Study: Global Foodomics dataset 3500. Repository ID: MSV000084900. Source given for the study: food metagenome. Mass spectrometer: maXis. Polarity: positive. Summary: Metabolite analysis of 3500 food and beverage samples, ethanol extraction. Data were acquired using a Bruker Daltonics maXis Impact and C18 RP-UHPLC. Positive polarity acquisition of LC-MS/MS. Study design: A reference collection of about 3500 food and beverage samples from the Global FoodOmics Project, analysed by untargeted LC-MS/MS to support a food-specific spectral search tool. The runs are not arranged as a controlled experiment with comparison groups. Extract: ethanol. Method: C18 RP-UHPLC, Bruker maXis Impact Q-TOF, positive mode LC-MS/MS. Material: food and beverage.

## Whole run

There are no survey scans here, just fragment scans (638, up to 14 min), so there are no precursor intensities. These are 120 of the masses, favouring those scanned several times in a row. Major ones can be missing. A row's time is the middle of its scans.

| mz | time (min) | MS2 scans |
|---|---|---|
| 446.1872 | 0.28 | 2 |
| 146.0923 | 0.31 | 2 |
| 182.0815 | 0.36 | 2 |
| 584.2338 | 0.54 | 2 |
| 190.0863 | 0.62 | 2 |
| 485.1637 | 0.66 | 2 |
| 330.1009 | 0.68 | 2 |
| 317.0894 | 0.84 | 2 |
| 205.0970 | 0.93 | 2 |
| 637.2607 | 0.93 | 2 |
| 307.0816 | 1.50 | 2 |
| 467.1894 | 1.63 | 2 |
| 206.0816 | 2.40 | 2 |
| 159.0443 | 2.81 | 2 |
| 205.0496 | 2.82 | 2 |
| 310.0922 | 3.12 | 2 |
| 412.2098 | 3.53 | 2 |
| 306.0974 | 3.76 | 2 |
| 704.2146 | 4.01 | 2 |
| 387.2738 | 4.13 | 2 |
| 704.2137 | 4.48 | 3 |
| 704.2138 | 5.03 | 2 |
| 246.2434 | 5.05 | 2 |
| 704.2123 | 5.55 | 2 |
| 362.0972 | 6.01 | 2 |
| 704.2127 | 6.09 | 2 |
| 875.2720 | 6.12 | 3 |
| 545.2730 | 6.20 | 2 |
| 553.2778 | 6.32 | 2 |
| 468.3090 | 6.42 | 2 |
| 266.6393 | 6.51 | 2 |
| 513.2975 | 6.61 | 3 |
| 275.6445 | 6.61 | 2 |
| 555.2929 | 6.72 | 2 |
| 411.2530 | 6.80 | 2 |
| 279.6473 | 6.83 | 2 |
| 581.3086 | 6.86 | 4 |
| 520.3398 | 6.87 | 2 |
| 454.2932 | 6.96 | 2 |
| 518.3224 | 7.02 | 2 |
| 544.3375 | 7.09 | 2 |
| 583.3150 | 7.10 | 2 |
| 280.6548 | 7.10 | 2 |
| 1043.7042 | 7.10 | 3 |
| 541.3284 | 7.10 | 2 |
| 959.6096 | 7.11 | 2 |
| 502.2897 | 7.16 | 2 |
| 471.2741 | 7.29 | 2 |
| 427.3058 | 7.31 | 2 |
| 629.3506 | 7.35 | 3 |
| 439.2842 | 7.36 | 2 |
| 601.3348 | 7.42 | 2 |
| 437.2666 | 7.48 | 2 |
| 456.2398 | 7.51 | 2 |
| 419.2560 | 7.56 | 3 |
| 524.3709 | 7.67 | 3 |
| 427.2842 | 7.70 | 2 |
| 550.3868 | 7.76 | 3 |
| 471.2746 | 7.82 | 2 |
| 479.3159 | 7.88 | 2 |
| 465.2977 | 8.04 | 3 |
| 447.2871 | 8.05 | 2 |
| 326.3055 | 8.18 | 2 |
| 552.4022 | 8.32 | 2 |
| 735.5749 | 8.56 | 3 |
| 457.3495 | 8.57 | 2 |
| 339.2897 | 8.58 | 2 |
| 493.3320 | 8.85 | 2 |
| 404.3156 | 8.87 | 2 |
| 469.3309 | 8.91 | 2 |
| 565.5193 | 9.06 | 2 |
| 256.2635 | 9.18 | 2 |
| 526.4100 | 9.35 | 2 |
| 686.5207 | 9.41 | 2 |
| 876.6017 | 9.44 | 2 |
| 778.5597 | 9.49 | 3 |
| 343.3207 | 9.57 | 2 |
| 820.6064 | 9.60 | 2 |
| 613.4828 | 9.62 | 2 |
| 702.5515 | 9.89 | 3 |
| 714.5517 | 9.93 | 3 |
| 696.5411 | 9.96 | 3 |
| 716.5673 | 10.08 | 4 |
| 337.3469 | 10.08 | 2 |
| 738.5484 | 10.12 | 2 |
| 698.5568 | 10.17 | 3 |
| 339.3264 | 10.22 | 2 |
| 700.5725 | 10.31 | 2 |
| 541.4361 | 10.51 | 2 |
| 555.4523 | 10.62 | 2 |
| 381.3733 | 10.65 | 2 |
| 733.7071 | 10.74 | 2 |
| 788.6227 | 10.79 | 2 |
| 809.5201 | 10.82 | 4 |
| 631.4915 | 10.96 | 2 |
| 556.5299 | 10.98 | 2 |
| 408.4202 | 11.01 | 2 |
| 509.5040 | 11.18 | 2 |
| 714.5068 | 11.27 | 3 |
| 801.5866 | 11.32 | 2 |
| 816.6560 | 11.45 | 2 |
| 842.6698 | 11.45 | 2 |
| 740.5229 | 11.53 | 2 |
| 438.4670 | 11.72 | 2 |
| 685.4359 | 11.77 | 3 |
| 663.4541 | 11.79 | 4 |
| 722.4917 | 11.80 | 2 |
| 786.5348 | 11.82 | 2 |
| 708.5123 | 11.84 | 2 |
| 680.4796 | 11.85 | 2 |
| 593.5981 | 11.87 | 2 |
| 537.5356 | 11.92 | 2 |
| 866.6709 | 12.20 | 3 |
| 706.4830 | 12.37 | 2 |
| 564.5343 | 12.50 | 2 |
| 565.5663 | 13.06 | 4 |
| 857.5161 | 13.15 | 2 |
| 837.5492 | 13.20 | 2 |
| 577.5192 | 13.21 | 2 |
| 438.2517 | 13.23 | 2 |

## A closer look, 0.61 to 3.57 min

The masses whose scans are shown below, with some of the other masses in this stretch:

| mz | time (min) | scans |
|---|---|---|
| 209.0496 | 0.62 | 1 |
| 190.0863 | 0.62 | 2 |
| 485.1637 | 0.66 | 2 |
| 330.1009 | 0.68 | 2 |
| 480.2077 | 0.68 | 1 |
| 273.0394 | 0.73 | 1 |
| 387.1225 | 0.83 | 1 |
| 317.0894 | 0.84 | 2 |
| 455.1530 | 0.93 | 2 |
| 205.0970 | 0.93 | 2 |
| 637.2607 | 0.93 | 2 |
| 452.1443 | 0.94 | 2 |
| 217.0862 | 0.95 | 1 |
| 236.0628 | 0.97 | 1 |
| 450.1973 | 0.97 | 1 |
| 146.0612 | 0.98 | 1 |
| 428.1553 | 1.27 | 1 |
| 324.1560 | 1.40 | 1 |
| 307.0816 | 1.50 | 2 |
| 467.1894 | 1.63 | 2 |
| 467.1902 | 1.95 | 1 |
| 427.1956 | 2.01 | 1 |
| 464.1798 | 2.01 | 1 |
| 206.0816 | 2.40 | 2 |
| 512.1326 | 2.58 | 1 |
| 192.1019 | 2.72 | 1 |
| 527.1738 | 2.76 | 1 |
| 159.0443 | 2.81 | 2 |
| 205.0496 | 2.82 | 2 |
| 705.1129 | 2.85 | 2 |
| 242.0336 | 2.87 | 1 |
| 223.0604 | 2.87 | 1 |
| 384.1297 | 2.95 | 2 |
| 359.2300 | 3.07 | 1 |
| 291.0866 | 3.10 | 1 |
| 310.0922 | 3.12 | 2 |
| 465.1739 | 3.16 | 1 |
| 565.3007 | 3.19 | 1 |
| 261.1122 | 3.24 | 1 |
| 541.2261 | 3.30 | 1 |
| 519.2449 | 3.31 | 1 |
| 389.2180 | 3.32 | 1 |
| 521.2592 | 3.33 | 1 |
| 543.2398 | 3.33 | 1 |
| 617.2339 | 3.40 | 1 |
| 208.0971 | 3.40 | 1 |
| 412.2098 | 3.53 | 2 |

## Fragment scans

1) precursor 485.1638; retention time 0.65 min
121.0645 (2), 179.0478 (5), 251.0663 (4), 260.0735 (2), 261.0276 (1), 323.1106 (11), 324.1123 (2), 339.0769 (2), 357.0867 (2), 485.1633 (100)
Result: Composition C20H30NaO12+; not identified further. Another ion of the same compound would help confirm this.

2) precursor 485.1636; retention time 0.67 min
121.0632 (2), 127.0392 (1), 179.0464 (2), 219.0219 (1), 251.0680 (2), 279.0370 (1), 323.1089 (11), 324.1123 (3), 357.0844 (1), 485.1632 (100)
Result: Likely formula C20H30O12 ([M+Na]+, ion C20H30NaO12+).
Peaks: 485.1632 = precursor; 323.1089 = C14H20NaO7+ (loss of C6H10O5); 127.0392 = C6H7O3+; 121.0632 = C6H10NaO+

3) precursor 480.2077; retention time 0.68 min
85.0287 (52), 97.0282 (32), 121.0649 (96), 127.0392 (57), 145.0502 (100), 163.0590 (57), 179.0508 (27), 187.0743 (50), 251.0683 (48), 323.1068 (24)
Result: Elutes with scan 2, and the two masses fit one molecule, C20H30O12, as [M+Na]+ there and [M+NH4]+ here. So this ion is probably C20H34NO12+.
Peaks: 187.0743 = C12H11O2+; 145.0502 = C6H9O4+; 127.0392 = C6H7O3+; 121.0649 = C8H9O+; 97.0282 = C5H5O2+; 85.0287 = C4H5O2+

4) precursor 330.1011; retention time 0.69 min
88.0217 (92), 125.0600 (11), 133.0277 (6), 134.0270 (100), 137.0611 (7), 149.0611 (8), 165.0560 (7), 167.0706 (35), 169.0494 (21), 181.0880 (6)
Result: Likely formula C14H19NO6S ([M+H]+, ion C14H20NO6S+). Class: Organooxygen compounds. A better scan would help confirm this.
Candidates for C14H19NO6S [M+H]+, with the chance of each: Desulfobenzylglucosinolate, OCC1OC(SC(Cc2ccccc2)=NO)C(O)C(O)C1O: 0.43; not listed: 0.57
Peaks: 169.0494 = C8H9O4+ (loss of C6H11NO2S); 167.0706 = C9H11O3+ (loss of C5H9NO3S); 134.0270 = C4H8NO2S+ (loss of C10H12O4); 133.0277 = C8H5O2+ (loss of C6H15NO4S); 125.0600 = C7H9O2+; 88.0217 = C3H6NS+

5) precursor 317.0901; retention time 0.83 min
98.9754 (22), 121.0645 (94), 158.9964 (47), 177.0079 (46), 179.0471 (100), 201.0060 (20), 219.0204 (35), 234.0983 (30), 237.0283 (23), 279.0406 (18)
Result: Ion formula probably C14H18KN2O4+. Another ion of the same compound would help confirm this.
Peaks: 219.0204 = C13H8KO+; 201.0060 = C8H6KN2O2+ (loss of C6H12O2); 179.0471 = C8H12KO2+ (loss of C6H6N2O2); 158.9964 = C6H4KN2O+ (loss of C8H14O3); 121.0645 = C8H9O+ (loss of C6H9KN2O3)

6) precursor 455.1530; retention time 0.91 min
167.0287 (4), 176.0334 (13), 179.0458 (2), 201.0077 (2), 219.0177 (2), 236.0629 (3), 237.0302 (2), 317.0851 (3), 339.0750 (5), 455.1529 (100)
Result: Composition C19H28NaO11+; not identified further. Another ion of the same compound would help confirm this.

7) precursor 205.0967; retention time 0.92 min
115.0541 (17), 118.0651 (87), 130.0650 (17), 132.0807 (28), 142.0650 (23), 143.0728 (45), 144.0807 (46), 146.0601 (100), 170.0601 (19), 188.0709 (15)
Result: [M+H]+, C11H12N2O2, [nH]1cc(CC(N)C(=O)O)c2ccccc12, Tryptophan [level 2]. Compound class: Indoles and derivatives.
Peaks: 188.0709 = C11H10NO2+ (loss of NH3); 170.0601 = C11H8NO+ (loss of H2O + NH3); 146.0601 = C9H8NO+ (loss of C2H5NO); 144.0807 = C10H10N+ (loss of CH3NO2); 143.0728 = C10H9N+•; 142.0650 = C10H8N+ (loss of CH5NO2); 132.0807 = C9H10N+ from *Cc1c[nH]c2ccccc12; 130.0650 = C9H8N+ indolylmethyl (quinolinium); 118.0651 = C8H8N+ from *c1c[nH]c2ccccc12; 115.0541 = C9H7+ (loss of C2H6N2O2)

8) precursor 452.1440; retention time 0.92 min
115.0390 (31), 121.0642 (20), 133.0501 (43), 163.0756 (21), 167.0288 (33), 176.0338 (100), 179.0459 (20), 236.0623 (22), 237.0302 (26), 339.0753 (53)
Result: Small ions: 115.0390 C5H7O3+. No formula scored well. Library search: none.

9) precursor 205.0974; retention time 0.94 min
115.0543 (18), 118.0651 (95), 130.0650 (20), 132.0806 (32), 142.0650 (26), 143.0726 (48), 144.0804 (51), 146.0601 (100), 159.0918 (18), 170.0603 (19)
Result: Tryptophan, C11H12N2O2, [M+H]+, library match (level 2). SMILES NC(Cc1c[nH]c2ccccc12)C(=O)O No standard was run, so an isomer is possible. (Indoles and derivatives).
Peaks: 170.0603 = C11H8NO+ (loss of H2O + NH3); 159.0918 = C10H11N2+ tryptophan immonium; 146.0601 = C9H8NO+ (loss of C2H5NO); 144.0804 = C10H10N+ (loss of CH3NO2); 143.0726 = C10H9N+•; 142.0650 = C10H8N+ (loss of CH5NO2); 132.0806 = C9H10N+ from *Cc1c[nH]c2ccccc12; 130.0650 = C9H8N+ indolylmethyl (quinolinium); 118.0651 = C8H8N+ from *c1c[nH]c2ccccc12; 115.0543 = C9H7+ (loss of C2H6N2O2)

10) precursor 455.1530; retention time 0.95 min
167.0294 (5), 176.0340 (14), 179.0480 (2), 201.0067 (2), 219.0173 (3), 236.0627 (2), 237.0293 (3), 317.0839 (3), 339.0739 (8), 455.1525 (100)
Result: Composition C19H28NaO11+; not identified further. Another ion of the same compound would help confirm this.

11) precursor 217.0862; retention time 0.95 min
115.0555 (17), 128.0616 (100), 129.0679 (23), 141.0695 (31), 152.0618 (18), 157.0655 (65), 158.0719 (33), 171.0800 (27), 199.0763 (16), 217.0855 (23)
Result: Composition C13H13O3+; not identified further.
Peaks: 217.0855 = precursor; 171.0800 = C12H11O+ (loss of CH2O2); 158.0719 = C11H10O+•; 157.0655 = C11H9O+ (loss of C2H4O2); 152.0618 = C12H8+•; 141.0695 = C11H9+ (loss of C2H4O3); 128.0616 = C10H8+•

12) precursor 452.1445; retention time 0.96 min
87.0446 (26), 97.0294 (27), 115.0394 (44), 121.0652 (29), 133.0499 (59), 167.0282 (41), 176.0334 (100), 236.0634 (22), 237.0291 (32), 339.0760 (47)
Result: Small ions: 121.0652 C8H9O+, 115.0394 C5H7O3+, 87.0446 C4H7O2+. No formula scored well. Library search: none.

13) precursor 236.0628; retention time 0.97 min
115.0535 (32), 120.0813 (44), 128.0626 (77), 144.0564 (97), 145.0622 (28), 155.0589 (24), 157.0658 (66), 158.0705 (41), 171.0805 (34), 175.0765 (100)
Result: No formula scored well. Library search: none.

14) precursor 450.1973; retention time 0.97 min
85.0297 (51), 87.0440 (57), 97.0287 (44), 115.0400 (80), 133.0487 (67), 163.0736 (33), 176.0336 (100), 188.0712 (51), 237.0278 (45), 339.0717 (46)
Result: Composition C19H32NO11+; not identified further.

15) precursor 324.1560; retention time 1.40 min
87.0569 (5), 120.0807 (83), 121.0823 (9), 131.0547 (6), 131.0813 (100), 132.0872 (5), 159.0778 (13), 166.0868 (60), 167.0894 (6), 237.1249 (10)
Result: Tentatively Ser-Ala-Phe, CC(NC(=O)C(N)CO)C(=O)NC(Cc1ccccc1)C(=O)O or a related isomer (C15H21N3O5, [M+H]+). Class: Polypeptides.
Peaks: 166.0868 = C9H12NO2+ (loss of C6H10N2O3); 131.0813 = C5H11N2O2+ (loss of C10H11NO3); 120.0807 = C8H10N+

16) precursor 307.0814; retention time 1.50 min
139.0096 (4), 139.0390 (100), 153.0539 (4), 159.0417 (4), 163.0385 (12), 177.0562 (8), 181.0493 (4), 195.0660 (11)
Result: Putatively Epigallocatechin (C15H14O7, [M+H]+): Oc1cc(O)c2c(c1)OC(c1cc(O)c(O)c(O)c1)C(O)C2. Class: Phenylpropanoids and polyketides / Flavonoids.
Peaks: 195.0660 = C10H11O4+ (loss of C5H4O3); 181.0493 = C9H9O4+ from *C1Oc2cc(O)cc(O)c2CC1O; 163.0385 = C9H7O3+ (loss of C6H8O4); 153.0539 = C8H9O3+ (loss of C7H6O4); 139.0390 = C7H7O3+ (loss of C8H8O4)

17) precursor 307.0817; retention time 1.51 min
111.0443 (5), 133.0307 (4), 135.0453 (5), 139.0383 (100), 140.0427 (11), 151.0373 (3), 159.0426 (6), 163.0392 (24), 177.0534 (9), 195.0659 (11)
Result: C15H14O7, seen as [M+H]+. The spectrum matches Epigallocatechin, Oc1cc(O)c2c(c1)OC(c1cc(O)c(O)c(O)c1)C(O)C2 (MSI level 2). No standard was run, so an isomer is possible. Belongs to Phenylpropanoids and polyketides > Flavonoids.
Peaks: 195.0659 = C10H11O4+ (loss of C5H4O3); 163.0392 = C9H7O3+ (loss of C6H8O4); 139.0383 = C7H7O3+ (loss of C8H8O4); 111.0443 = C6H7O2+ (loss of C9H8O5)

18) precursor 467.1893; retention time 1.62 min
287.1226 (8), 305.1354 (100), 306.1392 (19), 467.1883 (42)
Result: Likely formula C21H32O10 ([M+Na]+, ion C21H32NaO10+).
Peaks: 467.1883 = precursor; 305.1354 = C15H22NaO5+ (loss of C6H10O5)

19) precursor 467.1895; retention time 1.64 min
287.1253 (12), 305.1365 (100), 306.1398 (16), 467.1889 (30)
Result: Likely formula C21H32O10 ([M+Na]+, ion C21H32NaO10+).
Peaks: 467.1889 = precursor; 305.1365 = C15H22NaO5+ (loss of C6H10O5); 287.1253 = C15H20NaO4+ (loss of C6H12O6)

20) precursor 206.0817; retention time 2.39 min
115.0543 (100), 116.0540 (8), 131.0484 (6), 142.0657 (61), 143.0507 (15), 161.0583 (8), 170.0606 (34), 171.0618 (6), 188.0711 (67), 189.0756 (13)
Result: Composition C11H12NO3+; not identified further.
Peaks: 188.0711 = C11H10NO2+ (loss of H2O); 170.0606 = C11H8NO+ (loss of 2 H2O); 142.0657 = C10H8N+ (loss of CH2O2 + H2O); 131.0484 = C9H7O+ (loss of C2H5NO2); 115.0543 = C9H7+ (loss of C2H5NO3)

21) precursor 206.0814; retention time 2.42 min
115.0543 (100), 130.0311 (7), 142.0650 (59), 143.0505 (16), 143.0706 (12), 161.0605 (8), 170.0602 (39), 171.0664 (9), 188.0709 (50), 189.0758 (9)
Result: Likely formula C11H11NO3 ([M+H]+, ion C11H12NO3+).
Peaks: 188.0709 = C11H10NO2+ (loss of H2O); 170.0602 = C11H8NO+ (loss of 2 H2O); 161.0605 = C10H9O2+ (loss of CH3NO); 142.0650 = C10H8N+ (loss of CH2O2 + H2O); 115.0543 = C9H7+ (loss of C2H5NO3)

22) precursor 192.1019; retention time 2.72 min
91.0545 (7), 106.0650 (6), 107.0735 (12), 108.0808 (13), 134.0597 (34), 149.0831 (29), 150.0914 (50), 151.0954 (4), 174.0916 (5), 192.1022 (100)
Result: Composition C11H14NO2+; not identified further. Class: Pyridines and derivatives.
Peaks: 192.1022 = precursor; 174.0916 = C11H12NO+ (loss of H2O); 150.0914 = C9H12NO+ (loss of C2H2O); 149.0831 = C9H11NO+•; 134.0597 = C8H8NO+ (loss of C3H6O); 108.0808 = C7H10N+ (loss of C4H4O2); 107.0735 = C7H9N+•; 106.0650 = C7H8N+ (loss of C4H6O2); 91.0545 = C7H7+ (loss of C4H7NO2)

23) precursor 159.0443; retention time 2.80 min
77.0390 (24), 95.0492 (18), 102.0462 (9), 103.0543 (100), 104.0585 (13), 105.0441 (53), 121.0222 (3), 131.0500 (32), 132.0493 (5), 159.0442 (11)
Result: Composition C10H7O2+; not identified further. Possibly formed in the source.
Peaks: 159.0442 = precursor; 131.0500 = C9H7O+ (loss of CO); 103.0543 = C8H7+ (loss of C2O2); 77.0390 = C6H5+ (loss of C4H2O2)

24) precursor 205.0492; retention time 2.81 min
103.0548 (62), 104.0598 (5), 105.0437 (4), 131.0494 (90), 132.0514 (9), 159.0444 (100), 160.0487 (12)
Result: Likely formula C11H8O4 ([M+H]+, ion C11H9O4+).
Candidates for C11H8O4 [M+H]+, with the chance of each: 2-(2-oxochromen-8-yl)acetic acid, O=C(O)Cc1cccc2ccc(=O)oc12: 0.35; 2-(1-oxoisochromen-3-yl)acetic acid, O=C(O)Cc1cc2ccccc2c(=O)o1: 0.04; Spirodilactone, O=C1CCC2(O1)OC(=O)c1ccccc12: 0.03; not listed: 0.58
Peaks: 159.0444 = C10H7O2+ (loss of CH2O2); 131.0494 = C9H7O+ (loss of C2H2O3); 103.0548 = C8H7+ (loss of C3H2O4)

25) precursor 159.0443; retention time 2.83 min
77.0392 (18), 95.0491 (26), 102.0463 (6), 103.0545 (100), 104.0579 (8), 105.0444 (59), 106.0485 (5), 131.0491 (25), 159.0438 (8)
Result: Composition C10H7O2+; not identified further. Possibly formed in the source.
Peaks: 159.0438 = precursor; 131.0491 = C9H7O+ (loss of CO); 103.0545 = C8H7+ (loss of C2O2); 77.0392 = C6H5+ (loss of C4H2O2)

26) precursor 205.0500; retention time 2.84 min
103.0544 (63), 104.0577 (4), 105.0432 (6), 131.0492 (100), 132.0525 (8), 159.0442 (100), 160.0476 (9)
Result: Likely formula C11H8O4 ([M+H]+, ion C11H9O4+).
Candidates for C11H8O4 [M+H]+, with the chance of each: 2-(2-oxochromen-8-yl)acetic acid, O=C(O)Cc1cccc2ccc(=O)oc12: 0.35; 2-(1-oxoisochromen-3-yl)acetic acid, O=C(O)Cc1cc2ccccc2c(=O)o1: 0.04; Spirodilactone, O=C1CCC2(O1)OC(=O)c1ccccc12: 0.03; not listed: 0.58
Peaks: 159.0442 = C10H7O2+ (loss of CH2O2); 131.0492 = C9H7O+ (loss of C2H2O3); 103.0544 = C8H7+ (loss of C3H2O4)

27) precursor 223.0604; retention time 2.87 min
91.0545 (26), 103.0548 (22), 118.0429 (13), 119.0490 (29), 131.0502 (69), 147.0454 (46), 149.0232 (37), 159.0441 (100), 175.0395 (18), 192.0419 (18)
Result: Composition C11H11O5+; not identified further.
Candidates for C11H10O5 [M+H]+, with the chance of each: 2-Succinylbenzoate, O=C(O)CCC(=O)c1ccccc1C(=O)O: 0.07; 8-hydroxy-3,4-bis(hydroxymethyl)isochromen-1-one, O=c1oc(CO)c(CO)c2cccc(O)c12: 0.04; not listed: 0.89
Peaks: 192.0419 = C10H8O4+•; 175.0395 = C10H7O3+ (loss of CH4O2); 159.0441 = C10H7O2+ (loss of CH2O2 + H2O); 149.0232 = C8H5O3+ (loss of C3H6O2); 119.0490 = C8H7O+ (loss of C3H4O4); 103.0548 = C8H7+ (loss of C3H4O5); 91.0545 = C7H7+ (loss of C4H4O5)

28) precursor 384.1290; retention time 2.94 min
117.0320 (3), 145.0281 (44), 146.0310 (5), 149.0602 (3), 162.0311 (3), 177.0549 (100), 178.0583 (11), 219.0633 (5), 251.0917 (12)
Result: Ion formula probably C17H22NO9+.
Peaks: 251.0917 = C13H15O5+ (loss of C4H7NO4); 177.0549 = C10H9O3+; 145.0281 = C9H5O2+

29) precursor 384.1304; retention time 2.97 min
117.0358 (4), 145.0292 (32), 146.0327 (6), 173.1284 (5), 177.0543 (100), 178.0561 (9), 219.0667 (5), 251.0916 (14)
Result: Ion formula probably C17H22NO9+.
Peaks: 251.0916 = C13H15O5+ (loss of C4H7NO4); 177.0543 = C10H9O3+; 145.0292 = C9H5O2+

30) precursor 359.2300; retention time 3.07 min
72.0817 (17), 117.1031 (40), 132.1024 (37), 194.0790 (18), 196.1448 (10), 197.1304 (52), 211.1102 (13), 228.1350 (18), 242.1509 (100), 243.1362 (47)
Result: Likely formula C16H30N4O5 ([M+H]+, ion C16H31N4O5+).
Candidates for C16H30N4O5 [M+H]+, with the chance of each: Val-Gln-Leu, CC(C)CC(NC(=O)C(CCC(N)=O)NC(=O)C(N)C(C)C)C(=O)O: 0.12; Val-Gln-Ile, CCC(C)C(NC(=O)C(CCC(N)=O)NC(=O)C(N)C(C)C)C(=O)O: 0.06; not listed: 0.82
Peaks: 243.1362 = C14H17N3O+•; 228.1350 = C10H18N3O3+ (loss of C6H13NO2); 211.1102 = C13H13N3+•; 196.1448 = C10H18N3O+ (loss of C6H13NO4); 194.0790 = C8H10N4O2+•; 132.1024 = C6H14NO2+; 117.1031 = C5H13N2O+; 72.0817 = C4H10N+

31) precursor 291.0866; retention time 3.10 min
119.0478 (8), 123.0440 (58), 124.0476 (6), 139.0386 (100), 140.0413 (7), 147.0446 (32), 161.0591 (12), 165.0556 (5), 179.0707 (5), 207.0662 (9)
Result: [M+H]+ of epicatechin (C15H14O6); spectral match. Oc1cc(O)c2c(c1)OC(c1ccc(O)c(O)c1)C(O)C2 Ambiguous: 3`,4,4`,5,7-Pentahydroxyflavan (Oc1cc(O)c2c(c1)OC(c1ccc(O)c(O)c1)CC2O) fits too. Class: Flavonoids.
Peaks: 179.0707 = C10H11O3+ (loss of C5H4O3); 161.0591 = C10H9O2+ (loss of C5H6O4); 147.0446 = C9H7O2+ (loss of C6H8O4); 139.0386 = C7H7O3+ (loss of C8H8O3); 123.0440 = C7H7O2+ (loss of C8H8O4)

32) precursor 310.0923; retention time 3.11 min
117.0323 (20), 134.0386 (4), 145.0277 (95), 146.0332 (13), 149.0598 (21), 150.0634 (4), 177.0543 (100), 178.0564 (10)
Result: Composition C14H16NO7+; not identified further.
Peaks: 177.0543 = C10H9O3+ (loss of C4H7NO4); 149.0598 = C9H9O2+ (loss of C5H7NO5); 145.0277 = C9H5O2+ (loss of C5H11NO5)

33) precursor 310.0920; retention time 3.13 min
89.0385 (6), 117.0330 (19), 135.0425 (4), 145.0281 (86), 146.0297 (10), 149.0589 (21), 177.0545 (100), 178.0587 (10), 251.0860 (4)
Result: Composition C14H16NO7+; not identified further.
Peaks: 177.0545 = C10H9O3+ (loss of C4H7NO4); 149.0589 = C9H9O2+ (loss of C5H7NO5); 145.0281 = C9H5O2+ (loss of C5H11NO5); 117.0330 = C8H5O+ (loss of C6H11NO6); 89.0385 = C7H5+

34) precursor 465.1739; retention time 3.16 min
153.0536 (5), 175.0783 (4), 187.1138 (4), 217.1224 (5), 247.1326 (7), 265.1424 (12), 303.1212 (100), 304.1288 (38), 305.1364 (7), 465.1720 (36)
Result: Likely formula C21H30O10 ([M+Na]+, ion C21H30NaO10+). A better scan would help confirm this.
Peaks: 465.1720 = precursor; 305.1364 = C15H22NaO5+ (loss of C6H8O5); 304.1288 = C15H21NaO5+•; 303.1212 = C15H20NaO5+ (loss of C6H10O5); 265.1424 = C15H21O4+; 247.1326 = C15H19O3+; 217.1224 = C14H17O2+; 153.0536 = C8H9O3+

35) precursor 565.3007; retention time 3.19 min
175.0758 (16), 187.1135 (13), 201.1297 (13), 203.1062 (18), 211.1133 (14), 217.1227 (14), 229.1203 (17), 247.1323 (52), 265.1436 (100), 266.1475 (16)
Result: Ion formula probably C30H45O10+.
Peaks: 265.1436 = C15H21O4+; 247.1323 = C15H19O3+; 217.1227 = C14H17O2+; 203.1062 = C13H15O2+; 175.0758 = C11H11O2+

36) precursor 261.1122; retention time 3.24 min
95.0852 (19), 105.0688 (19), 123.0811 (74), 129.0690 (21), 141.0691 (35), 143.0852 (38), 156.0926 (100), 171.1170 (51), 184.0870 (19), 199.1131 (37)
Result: Composition C15H17O4+; not identified further.
Candidates for C15H16O4 [M+H]+, with the chance of each: Linderane, CC1=CCCC23OC2C(OC3=O)c2c(C)coc2C1: 0.11; Anhydromarasmone, CC1(C)C=CC(=O)C23C(=O)OC4OCC(=CCC12)C43: 0.03; not listed: 0.86
Peaks: 171.1170 = C13H15+ (loss of C2H2O4); 156.0926 = C12H12+•; 143.0852 = C11H11+ (loss of C4H6O4); 141.0691 = C11H9+ (loss of C4H8O4); 129.0690 = C10H9+ (loss of C5H8O4); 123.0811 = C8H11O+ (loss of C7H6O3); 95.0852 = C7H11+ (loss of C8H6O4)

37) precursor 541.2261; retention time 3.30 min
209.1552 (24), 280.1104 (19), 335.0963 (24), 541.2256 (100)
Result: Ion formula probably C24H38NaO12+.
Peaks: 541.2256 = precursor; 335.0963 = C13H19O10+; 280.1104 = C18H16O3+•

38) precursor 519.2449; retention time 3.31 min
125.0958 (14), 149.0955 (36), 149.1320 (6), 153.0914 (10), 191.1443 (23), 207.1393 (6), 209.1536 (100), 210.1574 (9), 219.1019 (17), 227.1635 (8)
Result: Composition C24H39O12+; not identified further. Class: Fatty Acyls.
Peaks: 227.1635 = C13H23O3+; 219.1019 = C13H15O3+; 209.1536 = C13H21O2+; 153.0914 = C9H13O2+; 149.1320 = C11H17+; 149.0955 = C10H13O+; 125.0958 = C8H13O+

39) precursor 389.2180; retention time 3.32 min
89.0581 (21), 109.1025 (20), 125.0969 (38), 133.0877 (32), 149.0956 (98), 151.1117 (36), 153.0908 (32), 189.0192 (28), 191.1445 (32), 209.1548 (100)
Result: Ion formula probably C19H33O8+. A better scan would help confirm this.

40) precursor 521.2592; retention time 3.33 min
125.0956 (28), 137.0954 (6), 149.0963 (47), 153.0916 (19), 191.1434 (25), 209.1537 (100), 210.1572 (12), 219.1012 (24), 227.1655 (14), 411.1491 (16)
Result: Likely formula C24H40O12 ([M+H]+, ion C24H41O12+). Class: Fatty Acyls.
Candidates for C24H40O12 [M+H]+, with the chance of each: CC1=CC(=O)CC(C)(C)C1(O)CCC(C)OC1OC(COC2OC(CO)C(O)C2O)C(O)C(O)C1O: 0.20; CC(C=CC1(O)C(C)CC(=O)CC1(C)C)OC1OC(COC2OCC(O)C(O)C2O)C(O)C(O)C1O: 0.05; 7,8-Dihydrovomifoliol 9-[apiosyl-(1->6)-glucoside], CC1=CC(=O)CC(C)(C)C1(O)CCC(C)OC1OC(COC2OCC(O)(CO)C2O)C(O)C(O)C1O: 0.03; not listed: 0.72
Peaks: 411.1491 = C16H27O12+ (loss of C8H14); 219.1012 = C13H15O3+; 209.1537 = C13H21O2+; 191.1434 = C13H19O+; 153.0916 = C9H13O2+; 149.0963 = C10H13O+; 137.0954 = C9H13O+; 125.0956 = C8H13O+

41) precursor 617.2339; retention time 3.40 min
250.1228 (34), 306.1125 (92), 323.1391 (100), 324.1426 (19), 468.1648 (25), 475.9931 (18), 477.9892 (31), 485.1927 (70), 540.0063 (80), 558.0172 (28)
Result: Ion formula probably C30H37N2O12+.
Peaks: 485.1927 = C25H29N2O8+ (loss of C5H8O4); 468.1648 = C25H26NO8+ (loss of C5H11NO4); 323.1391 = C19H19N2O3+; 306.1125 = C19H16NO3+; 250.1228 = C17H16NO+

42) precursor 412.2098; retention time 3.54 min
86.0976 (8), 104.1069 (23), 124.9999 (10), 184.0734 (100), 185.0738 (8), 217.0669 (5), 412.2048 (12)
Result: Tentatively the lipid LPC 9:1;O (C17H34NO8P, [M+H]+).
Peaks: 412.2048 = precursor; 184.0734 = C5H15NO4P+; 124.9999 = C2H6O4P+; 104.1069 = C5H14NO+

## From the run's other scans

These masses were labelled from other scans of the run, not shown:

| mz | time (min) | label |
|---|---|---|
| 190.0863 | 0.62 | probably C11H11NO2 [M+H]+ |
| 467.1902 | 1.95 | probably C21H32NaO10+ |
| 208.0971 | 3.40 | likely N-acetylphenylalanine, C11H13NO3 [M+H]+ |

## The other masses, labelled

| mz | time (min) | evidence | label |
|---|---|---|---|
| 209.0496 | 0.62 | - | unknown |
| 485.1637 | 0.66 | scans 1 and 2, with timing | probably [M+Na]+ of the molecule that gives 480.2077 (C20H30O12) |
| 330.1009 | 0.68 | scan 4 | probably C14H19NO6S [M+H]+ |
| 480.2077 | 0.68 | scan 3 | probably C20H30O12 [M+NH4]+ |
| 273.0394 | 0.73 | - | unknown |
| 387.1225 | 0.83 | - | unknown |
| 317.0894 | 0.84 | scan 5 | tentatively C14H18KN2O4+ |
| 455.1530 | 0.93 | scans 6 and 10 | probably C19H28NaO11+ |
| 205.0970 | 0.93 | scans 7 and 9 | putatively Tryptophan, C11H12N2O2 [M+H]+ |
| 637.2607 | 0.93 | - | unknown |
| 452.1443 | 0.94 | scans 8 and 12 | unknown |
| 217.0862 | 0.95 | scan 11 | C13H13O3+ |
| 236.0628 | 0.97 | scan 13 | unknown |
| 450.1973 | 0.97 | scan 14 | probably C19H32NO11+ |
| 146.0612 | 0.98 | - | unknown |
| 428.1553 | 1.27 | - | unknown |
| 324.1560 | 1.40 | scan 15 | tentatively Ser-Ala-Phe or an isomer, C15H21N3O5 [M+H]+ |
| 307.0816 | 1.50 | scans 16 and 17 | putatively Epigallocatechin, C15H14O7 [M+H]+ |
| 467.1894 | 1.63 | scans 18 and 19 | probably C21H32O10 [M+Na]+ |
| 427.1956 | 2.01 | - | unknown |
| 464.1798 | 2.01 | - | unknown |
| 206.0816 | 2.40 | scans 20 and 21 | probably C11H11NO3 [M+H]+ |
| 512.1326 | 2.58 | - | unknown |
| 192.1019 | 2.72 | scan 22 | C11H14NO2+ |
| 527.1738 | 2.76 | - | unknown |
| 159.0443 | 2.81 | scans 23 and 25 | probably C10H7O2+ |
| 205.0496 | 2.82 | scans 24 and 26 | probably C11H8O4 [M+H]+ |
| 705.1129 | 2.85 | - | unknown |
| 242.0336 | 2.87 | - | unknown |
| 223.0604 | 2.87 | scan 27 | C11H11O5+ |
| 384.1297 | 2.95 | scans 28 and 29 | tentatively C17H22NO9+ |
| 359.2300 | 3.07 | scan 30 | probably C16H30N4O5 [M+H]+ |
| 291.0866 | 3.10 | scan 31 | putatively epicatechin or an isomer, C15H14O6 [M+H]+ |
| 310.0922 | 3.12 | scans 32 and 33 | C14H16NO7+ |
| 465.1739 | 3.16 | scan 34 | probably C21H30O10 [M+Na]+ |
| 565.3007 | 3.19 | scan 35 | tentatively C30H45O10+ |
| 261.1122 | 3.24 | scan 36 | C15H17O4+ |
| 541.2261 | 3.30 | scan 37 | tentatively C24H38NaO12+ |
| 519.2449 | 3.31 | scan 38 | C24H39O12+ |
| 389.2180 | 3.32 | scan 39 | tentatively C19H33O8+ |
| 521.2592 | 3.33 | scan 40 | probably C24H40O12 [M+H]+ |
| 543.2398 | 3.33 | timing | probably [M+Na]+ of the molecule that gives 521.2592 (C24H40O12) |
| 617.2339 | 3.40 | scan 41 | tentatively C30H37N2O12+ |
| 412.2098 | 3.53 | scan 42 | tentatively LPC 9:1;O, C17H34NO8P [M+H]+ |

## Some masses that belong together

- At 0.68 min, 2 masses probably come from one molecule, C20H30O12: 480.2077 [M+NH4]+ and 485.1637 [M+Na]+.
- At 3.33 min, 2 masses probably come from one molecule, C24H40O12: 521.2592 [M+H]+ and 543.2398 [M+Na]+.